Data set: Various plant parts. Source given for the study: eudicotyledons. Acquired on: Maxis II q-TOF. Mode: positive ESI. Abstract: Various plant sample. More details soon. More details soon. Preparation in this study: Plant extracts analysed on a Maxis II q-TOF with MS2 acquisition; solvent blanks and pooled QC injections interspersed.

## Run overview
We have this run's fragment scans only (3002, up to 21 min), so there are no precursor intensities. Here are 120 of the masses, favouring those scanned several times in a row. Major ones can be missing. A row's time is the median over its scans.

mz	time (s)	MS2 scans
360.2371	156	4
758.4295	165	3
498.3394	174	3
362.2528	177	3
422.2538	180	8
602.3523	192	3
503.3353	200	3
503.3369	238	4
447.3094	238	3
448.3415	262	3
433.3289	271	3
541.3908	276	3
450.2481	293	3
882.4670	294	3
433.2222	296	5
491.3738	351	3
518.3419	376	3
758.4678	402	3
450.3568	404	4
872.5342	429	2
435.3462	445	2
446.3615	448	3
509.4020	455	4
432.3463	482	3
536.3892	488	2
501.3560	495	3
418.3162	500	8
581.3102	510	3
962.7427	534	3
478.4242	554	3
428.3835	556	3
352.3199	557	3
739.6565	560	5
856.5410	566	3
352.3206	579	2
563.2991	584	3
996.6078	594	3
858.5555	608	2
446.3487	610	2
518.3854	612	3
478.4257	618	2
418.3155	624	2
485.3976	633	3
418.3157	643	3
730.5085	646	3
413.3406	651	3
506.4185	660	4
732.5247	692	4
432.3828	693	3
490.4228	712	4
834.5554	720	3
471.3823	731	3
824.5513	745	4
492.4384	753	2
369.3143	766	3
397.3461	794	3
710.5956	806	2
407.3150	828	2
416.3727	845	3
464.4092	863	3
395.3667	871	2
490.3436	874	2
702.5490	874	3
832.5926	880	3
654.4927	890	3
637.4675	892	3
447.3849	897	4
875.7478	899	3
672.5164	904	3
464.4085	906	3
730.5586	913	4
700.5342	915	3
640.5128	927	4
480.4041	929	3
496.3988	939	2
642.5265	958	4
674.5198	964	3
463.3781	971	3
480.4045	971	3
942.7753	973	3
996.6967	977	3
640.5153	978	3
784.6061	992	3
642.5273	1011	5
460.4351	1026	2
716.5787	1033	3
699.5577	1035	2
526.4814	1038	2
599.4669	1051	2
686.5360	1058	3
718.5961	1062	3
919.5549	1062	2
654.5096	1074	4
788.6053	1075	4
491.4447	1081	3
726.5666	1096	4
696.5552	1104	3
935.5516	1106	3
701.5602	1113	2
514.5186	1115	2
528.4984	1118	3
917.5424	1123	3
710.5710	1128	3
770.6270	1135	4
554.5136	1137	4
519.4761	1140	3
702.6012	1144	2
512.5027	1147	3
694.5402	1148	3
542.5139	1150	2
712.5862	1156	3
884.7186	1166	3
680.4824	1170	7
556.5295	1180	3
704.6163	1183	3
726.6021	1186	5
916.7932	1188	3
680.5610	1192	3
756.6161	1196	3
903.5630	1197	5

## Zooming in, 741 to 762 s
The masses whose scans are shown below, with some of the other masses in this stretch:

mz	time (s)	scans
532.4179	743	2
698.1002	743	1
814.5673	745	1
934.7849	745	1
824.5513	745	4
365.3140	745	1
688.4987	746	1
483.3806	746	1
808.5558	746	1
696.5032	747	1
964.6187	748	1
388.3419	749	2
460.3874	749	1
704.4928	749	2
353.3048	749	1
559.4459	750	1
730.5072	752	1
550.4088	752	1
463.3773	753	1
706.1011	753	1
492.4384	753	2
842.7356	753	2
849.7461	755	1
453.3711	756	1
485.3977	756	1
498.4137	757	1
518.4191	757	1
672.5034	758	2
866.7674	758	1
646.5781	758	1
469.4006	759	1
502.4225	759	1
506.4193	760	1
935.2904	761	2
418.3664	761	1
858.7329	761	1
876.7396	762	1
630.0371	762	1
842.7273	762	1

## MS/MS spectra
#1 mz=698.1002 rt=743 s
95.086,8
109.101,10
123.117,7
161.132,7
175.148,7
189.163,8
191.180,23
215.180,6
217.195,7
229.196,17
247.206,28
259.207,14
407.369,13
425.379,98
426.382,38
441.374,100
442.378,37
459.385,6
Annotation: Small ions: 95.086 C7H11+. No confident formula. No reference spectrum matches.

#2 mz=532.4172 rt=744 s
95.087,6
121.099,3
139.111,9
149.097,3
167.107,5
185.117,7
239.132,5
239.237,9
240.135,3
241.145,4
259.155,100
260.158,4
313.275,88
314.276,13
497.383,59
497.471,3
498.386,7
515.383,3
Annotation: Best ion formula, uncertain: C29H58NO7+. Another ion of the same compound would help confirm this. Estimated probability 0.62.
Fragment ions: 95.087 = C7H11+; 139.111 = C9H15O+; 167.107 = C10H15O2+; 185.117 = C10H17O3+; 239.237 = C16H31O+; 259.155 = C13H23O5+; 313.275 = C19H37O3+; 497.383 = C29H53O6+ (H2O + NH3 lost)

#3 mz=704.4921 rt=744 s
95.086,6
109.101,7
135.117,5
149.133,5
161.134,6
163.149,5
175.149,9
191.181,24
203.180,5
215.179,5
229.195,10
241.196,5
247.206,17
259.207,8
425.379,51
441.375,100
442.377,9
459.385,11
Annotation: Ion C37H70NO11+, likely [M+NH4]+ of C37H66O11; structure open.

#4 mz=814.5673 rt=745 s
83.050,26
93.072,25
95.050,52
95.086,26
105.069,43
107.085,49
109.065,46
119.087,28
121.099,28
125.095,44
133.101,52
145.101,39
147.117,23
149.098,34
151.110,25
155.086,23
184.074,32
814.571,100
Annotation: Small ions: 95.086 C7H11+. No confident formula. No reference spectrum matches.

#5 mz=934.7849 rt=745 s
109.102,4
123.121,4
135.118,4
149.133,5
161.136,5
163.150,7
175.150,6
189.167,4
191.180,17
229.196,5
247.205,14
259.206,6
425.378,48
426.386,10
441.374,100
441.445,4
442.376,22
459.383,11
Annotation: No confident formula. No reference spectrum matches.

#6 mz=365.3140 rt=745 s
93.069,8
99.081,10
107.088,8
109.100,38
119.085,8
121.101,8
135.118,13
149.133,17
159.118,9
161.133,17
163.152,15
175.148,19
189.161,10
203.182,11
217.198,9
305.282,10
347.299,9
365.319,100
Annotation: Formula candidates: C22H41N2O2+ 0.15. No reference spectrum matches.

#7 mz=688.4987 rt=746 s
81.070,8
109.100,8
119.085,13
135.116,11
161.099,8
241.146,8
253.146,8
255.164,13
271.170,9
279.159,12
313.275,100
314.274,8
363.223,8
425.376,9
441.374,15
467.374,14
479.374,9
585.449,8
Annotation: No confident formula. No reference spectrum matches.

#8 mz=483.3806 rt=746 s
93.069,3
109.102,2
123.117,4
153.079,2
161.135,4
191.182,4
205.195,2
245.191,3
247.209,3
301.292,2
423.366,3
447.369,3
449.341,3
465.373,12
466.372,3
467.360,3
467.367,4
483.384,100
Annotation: Best ion formula, uncertain: C32H51O3+. A better scan would help confirm this.

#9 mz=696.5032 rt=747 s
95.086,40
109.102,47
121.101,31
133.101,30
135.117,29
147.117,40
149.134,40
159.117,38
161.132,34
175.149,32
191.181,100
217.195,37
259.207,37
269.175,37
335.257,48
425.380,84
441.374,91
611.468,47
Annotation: Small ions: 109.102 C8H13+. Formula candidates: C39H70NO9+ 0.22. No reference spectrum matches.

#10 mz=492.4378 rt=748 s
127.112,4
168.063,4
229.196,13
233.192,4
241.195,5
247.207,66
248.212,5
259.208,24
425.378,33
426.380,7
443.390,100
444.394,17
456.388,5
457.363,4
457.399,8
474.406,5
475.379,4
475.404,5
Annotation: Ion C31H58NO3+, likely [M+NH4]+ of C31H54O3; structure open. Estimated probability 0.95.
Fragment ions: 127.112 = C8H15O+; 168.063 = C8H10NO3+; 229.196 = C17H25+; 233.192 = C16H25O+; 241.195 = C18H25+; 247.207 = C17H27O+; 259.208 = C18H27O+; 425.378 = C30H49O+; 443.390 = C30H51O2+; 457.399 = C31H53O2+ (H2O + NH3 lost)

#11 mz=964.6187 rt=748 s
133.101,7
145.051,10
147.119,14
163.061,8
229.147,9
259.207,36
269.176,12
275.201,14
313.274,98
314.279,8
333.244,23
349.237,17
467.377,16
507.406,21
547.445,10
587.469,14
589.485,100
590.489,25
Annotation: No confident formula. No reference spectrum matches.

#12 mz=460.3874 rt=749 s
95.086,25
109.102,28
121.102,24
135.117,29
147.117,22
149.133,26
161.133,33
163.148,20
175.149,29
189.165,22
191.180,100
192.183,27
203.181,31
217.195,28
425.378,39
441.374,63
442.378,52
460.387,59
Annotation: Mass differences fit H2O to 442.378. Formula candidates: C28H50N3O2+ 0.60. The first would be C28H49N3O2 as [M+H]+. Assuming C28H50N3O2+: fragments: 442.378 C28H48N3O+, 217.195 C16H25+, 203.181 C15H23+, 191.180 C14H23+, 189.165 C14H21+, 109.102 C8H13+, 95.086 C7H11+. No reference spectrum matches.

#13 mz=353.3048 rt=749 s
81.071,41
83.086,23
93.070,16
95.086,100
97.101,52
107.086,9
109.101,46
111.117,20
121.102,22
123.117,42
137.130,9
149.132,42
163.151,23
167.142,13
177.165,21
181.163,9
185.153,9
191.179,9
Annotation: Level 3: related to FA 18:2;O, with +C4H8 (+56.0626 Da). That gives C22H40O3 ([M+H]+). Probably C4H8 more (longer chain); the site is not known. The scaffold is a hypothesis.
Fragment ions: 81.071 = C6H9+; 83.086 = C6H11+; 93.070 = C7H9+; 95.086 = C7H11+; 97.101 = C7H13+; 107.086 = C8H11+; 109.101 = C8H13+; 111.117 = C8H15+; 167.142 = C11H19O+; 177.165 = C13H21+; 191.179 = C14H23+

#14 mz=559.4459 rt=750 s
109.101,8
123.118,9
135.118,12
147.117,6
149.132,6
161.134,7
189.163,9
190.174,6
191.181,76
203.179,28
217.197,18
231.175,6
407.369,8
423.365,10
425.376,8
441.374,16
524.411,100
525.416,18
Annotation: Ion C34H59N2O4+, likely [M+NH4]+ of C34H55NO4; structure open. Estimated probability 0.83.
Fragment ions: 109.101 = C8H13+; 189.163 = C14H21+; 191.181 = C14H23+; 203.179 = C15H23+; 217.197 = C16H25+; 231.175 = C16H23O+; 407.369 = C30H47+; 423.365 = C30H47O+; 441.374 = C30H49O2+; 524.411 = C34H54NO3+ (H2O + NH3 lost)

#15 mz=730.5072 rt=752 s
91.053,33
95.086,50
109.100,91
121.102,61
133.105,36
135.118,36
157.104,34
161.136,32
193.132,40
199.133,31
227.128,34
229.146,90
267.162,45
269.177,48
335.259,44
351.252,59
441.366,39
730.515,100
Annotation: Best ion formula, uncertain: C39H72NO11+. A better scan would help confirm this. Estimated probability 0.89.
Fragment ions: 91.053 = C7H7+; 95.086 = C7H11+; 109.100 = C8H13+; 199.133 = C11H19O3+; 227.128 = C12H19O4+; 335.259 = C21H35O3+; 351.252 = C21H35O4+; 730.515 = C39H72NO11+ precursor

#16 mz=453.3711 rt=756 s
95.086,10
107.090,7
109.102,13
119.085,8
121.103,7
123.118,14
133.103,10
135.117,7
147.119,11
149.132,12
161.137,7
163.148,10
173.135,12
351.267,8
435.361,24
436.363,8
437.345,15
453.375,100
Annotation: Best ion formula, uncertain: C31H49O2+. Estimated probability 0.69.
Fragment ions: 95.086 = C7H11+; 109.102 = C8H13+; 119.085 = C9H11+; 351.267 = C25H35O+; 435.361 = C31H47O+ (H2O lost); 437.345 = C30H45O2+ (CH4 lost); 453.375 = C31H49O2+ precursor

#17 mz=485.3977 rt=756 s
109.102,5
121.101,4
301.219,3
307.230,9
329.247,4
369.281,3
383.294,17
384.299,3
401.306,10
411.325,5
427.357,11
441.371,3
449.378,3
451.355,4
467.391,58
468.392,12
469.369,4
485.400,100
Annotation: Best ion formula, uncertain: C32H53O3+. Estimated probability 0.87.
Fragment ions: 109.102 = C8H13+; 301.219 = C20H29O2+; 329.247 = C22H33O2+; 369.281 = C25H37O2+; 383.294 = C26H39O2+; 401.306 = C26H41O3+ (C6H12 lost); 411.325 = C28H43O2+ (C4H10O lost); 427.357 = C29H47O2+ (C3H6O lost); 441.371 = C30H49O2+ (C2H4O lost); 449.378 = C32H49O+ (2 H2O lost); 451.355 = C31H47O2+; 467.391 = C32H51O2+ (H2O lost); 469.369 = C31H49O3+ (CH4 lost); 485.400 = C32H53O3+ precursor

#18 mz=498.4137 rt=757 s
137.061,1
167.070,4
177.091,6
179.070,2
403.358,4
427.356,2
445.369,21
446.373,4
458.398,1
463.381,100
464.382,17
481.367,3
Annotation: Ion C29H56NO5+, likely [M+NH4]+ of C29H52O5; structure open. Estimated probability 0.95.
Fragment ions: 167.070 = C9H11O3+; 177.091 = C11H13O2+; 445.369 = C29H49O3+ (2 H2O + NH3 lost); 463.381 = C29H51O4+ (H2O + NH3 lost)

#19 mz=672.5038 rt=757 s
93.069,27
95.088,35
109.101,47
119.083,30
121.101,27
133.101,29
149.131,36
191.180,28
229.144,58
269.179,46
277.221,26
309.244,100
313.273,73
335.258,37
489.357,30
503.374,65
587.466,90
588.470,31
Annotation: No confident formula. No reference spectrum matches.

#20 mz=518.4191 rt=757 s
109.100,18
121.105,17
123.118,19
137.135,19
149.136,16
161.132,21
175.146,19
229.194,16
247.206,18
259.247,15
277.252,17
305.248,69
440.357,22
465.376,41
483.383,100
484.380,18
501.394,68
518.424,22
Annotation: Ion C32H56NO4+, likely [M+NH4]+ of C32H52O4; structure open. Estimated probability 0.85.
Fragment ions: 109.100 = C8H13+; 229.194 = C17H25+; 247.206 = C17H27O+; 277.252 = C19H33O+; 305.248 = C20H33O2+; 465.376 = C32H49O2+ (2 H2O + NH3 lost); 483.383 = C32H51O3+ (H2O + NH3 lost); 484.380 = C31H50NO3+; 501.394 = C32H53O4+ (NH3 lost); 518.424 = C32H56NO4+ precursor

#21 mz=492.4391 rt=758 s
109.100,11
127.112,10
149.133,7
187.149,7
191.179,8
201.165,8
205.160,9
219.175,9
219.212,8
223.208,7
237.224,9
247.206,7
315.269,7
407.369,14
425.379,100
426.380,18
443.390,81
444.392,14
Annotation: Best ion formula, uncertain: C31H58NO3+. Estimated probability 0.59.
Candidates for C31H54O3 [M+NH4]+, with the chance of each: COC(C)(C)C(O)CCC(C)C1CCC2(C)C3CCC4C(C)(C)C(O)CCC45CC35CCC12C: 0.20; COC(C)(CCC=C(C)C)C1CCC2(C)C1C(O)CC1C3(C)CCC(O)C(C)(C)C3CCC12C: 0.06; none of these: 0.74
Fragment ions: 109.100 = C8H13+; 127.112 = C8H15O+; 187.149 = C14H19+; 191.179 = C14H23+; 201.165 = C15H21+; 205.160 = C14H21O+; 219.175 = C15H23O+; 219.212 = C16H27+; 237.224 = C16H29O+; 247.206 = C17H27O+; 407.369 = C30H47+; 425.379 = C30H49O+; 443.390 = C30H51O2+

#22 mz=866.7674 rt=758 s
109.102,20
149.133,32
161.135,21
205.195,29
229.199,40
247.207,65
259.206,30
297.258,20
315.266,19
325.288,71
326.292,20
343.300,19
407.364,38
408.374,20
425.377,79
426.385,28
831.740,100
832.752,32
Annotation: Small ions: 109.102 C8H13+. No confident formula. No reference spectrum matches.

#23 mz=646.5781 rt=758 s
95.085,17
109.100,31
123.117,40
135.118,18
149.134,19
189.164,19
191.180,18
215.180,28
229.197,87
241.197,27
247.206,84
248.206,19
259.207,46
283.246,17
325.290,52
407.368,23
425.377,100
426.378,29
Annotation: No confident formula. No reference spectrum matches.

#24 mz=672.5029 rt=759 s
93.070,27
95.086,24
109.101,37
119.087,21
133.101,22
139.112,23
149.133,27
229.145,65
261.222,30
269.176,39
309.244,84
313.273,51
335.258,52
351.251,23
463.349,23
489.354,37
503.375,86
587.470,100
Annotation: Small ions: 95.086 C7H11+. Formula candidates: C37H71NO7P+ 0.08. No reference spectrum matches.

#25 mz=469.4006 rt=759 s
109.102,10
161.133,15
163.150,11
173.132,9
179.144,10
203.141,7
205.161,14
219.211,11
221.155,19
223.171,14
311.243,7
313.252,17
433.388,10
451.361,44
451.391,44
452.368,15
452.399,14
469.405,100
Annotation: Best ion formula, uncertain: C32H53O2+. A better scan would help confirm this. Estimated probability 0.76.
Candidates for C32H52O2 [M+H]+, with the chance of each: beta-amyrin acetate, CC(=O)OC1CCC2(C)C(CCC3(C)C2CC=C2C4CC(C)(C)CCC4(C)CCC23C)C1(C)C: 0.05; CC(=O)OC1CCC2(C)C(CCC3(C)C2CC=C2C4C(C)C(C)CCC4(C)CCC23C)C1(C)C: 0.05; none of these: 0.90
Fragment ions: 109.102 = C8H13+; 173.132 = C13H17+; 179.144 = C12H19O+; 203.141 = C14H19O+; 205.161 = C14H21O+; 219.211 = C16H27+; 221.155 = C14H21O2+; 223.171 = C14H23O2+; 313.252 = C22H33O+; 451.391 = C32H51O+ (H2O lost); 469.405 = C32H53O2+ precursor

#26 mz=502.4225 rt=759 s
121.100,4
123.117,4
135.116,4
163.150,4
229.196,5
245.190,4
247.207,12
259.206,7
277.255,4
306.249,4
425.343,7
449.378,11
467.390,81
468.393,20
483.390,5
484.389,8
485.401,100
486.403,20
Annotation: Best ion formula, uncertain: C32H56NO3+. Estimated probability 0.61.
Fragment ions: 229.196 = C17H25+; 247.207 = C17H27O+; 259.206 = C18H27O+; 277.255 = C19H33O+; 425.343 = C29H45O2+; 449.378 = C32H49O+ (2 H2O + NH3 lost); 467.390 = C32H51O2+ (H2O + NH3 lost); 485.401 = C32H53O3+ (NH3 lost)

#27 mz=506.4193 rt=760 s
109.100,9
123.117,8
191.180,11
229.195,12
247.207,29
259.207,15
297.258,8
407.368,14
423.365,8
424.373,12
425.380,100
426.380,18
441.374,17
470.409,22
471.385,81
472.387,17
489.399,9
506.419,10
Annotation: Best ion formula, uncertain: C31H56NO4+. Estimated probability 0.54.
Fragment ions: 109.100 = C8H13+; 191.180 = C14H23+; 229.195 = C17H25+; 247.207 = C17H27O+; 259.207 = C18H27O+; 407.368 = C30H47+; 423.365 = C30H47O+; 424.373 = C26H50NO3+ (C5H6O lost); 425.380 = C30H49O+; 441.374 = C30H49O2+; 471.385 = C31H51O3+ (H2O + NH3 lost); 489.399 = C31H53O4+ (NH3 lost); 506.419 = C31H56NO4+ precursor

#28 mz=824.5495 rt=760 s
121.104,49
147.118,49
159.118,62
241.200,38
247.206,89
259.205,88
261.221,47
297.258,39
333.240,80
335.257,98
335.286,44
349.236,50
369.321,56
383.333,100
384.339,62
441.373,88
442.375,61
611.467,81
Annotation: No confident formula. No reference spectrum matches.

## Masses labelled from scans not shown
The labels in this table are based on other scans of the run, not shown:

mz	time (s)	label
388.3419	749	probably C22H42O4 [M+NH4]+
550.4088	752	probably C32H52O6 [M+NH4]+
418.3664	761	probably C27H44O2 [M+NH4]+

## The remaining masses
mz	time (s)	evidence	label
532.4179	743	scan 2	tentatively C29H58NO7+
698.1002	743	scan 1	no label
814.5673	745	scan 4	no label
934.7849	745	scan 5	no label
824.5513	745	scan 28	no label
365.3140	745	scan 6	no label
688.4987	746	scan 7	no label
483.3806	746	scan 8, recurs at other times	tentatively C32H51O3+ (perhaps background, or a peak's tail)
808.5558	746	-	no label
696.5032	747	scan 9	no label
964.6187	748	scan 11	no label
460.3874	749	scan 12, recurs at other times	no label (perhaps background, or a peak's tail)
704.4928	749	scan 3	probably C37H66O11 [M+NH4]+
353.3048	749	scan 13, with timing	probably [M+H-H2O]+ of the molecule that gives 388.3419 (C22H42O4)
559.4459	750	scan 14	probably C34H55NO4 [M+NH4]+
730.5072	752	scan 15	tentatively C39H72NO11+
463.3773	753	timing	probably [M+H-H2O]+ of the molecule that gives 498.4137 (C29H52O5)
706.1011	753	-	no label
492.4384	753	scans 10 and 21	probably C31H54O3 [M+NH4]+
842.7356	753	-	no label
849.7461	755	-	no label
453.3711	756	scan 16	tentatively C31H49O2+
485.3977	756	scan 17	tentatively C32H53O3+
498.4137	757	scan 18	probably C29H52O5 [M+NH4]+
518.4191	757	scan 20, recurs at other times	probably C32H52O4 [M+NH4]+ (perhaps background, or a peak's tail)
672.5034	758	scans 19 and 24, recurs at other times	no label (perhaps background, or a peak's tail)
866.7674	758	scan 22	no label
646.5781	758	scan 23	no label
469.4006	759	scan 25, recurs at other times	tentatively C32H53O2+ (perhaps background, or a peak's tail)
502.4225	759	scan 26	tentatively C32H56NO3+
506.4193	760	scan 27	tentatively C31H56NO4+
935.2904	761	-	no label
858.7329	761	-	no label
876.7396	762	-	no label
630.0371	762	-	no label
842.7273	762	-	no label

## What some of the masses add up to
- At 749 s, 2 masses probably come from one molecule, C22H42O4: 388.3419 [M+NH4]+ and 353.3048 [M+H-H2O]+.
- At 757 s, 2 masses probably come from one molecule, C29H52O5: 498.4137 [M+NH4]+ and 463.3773 [M+H-H2O]+.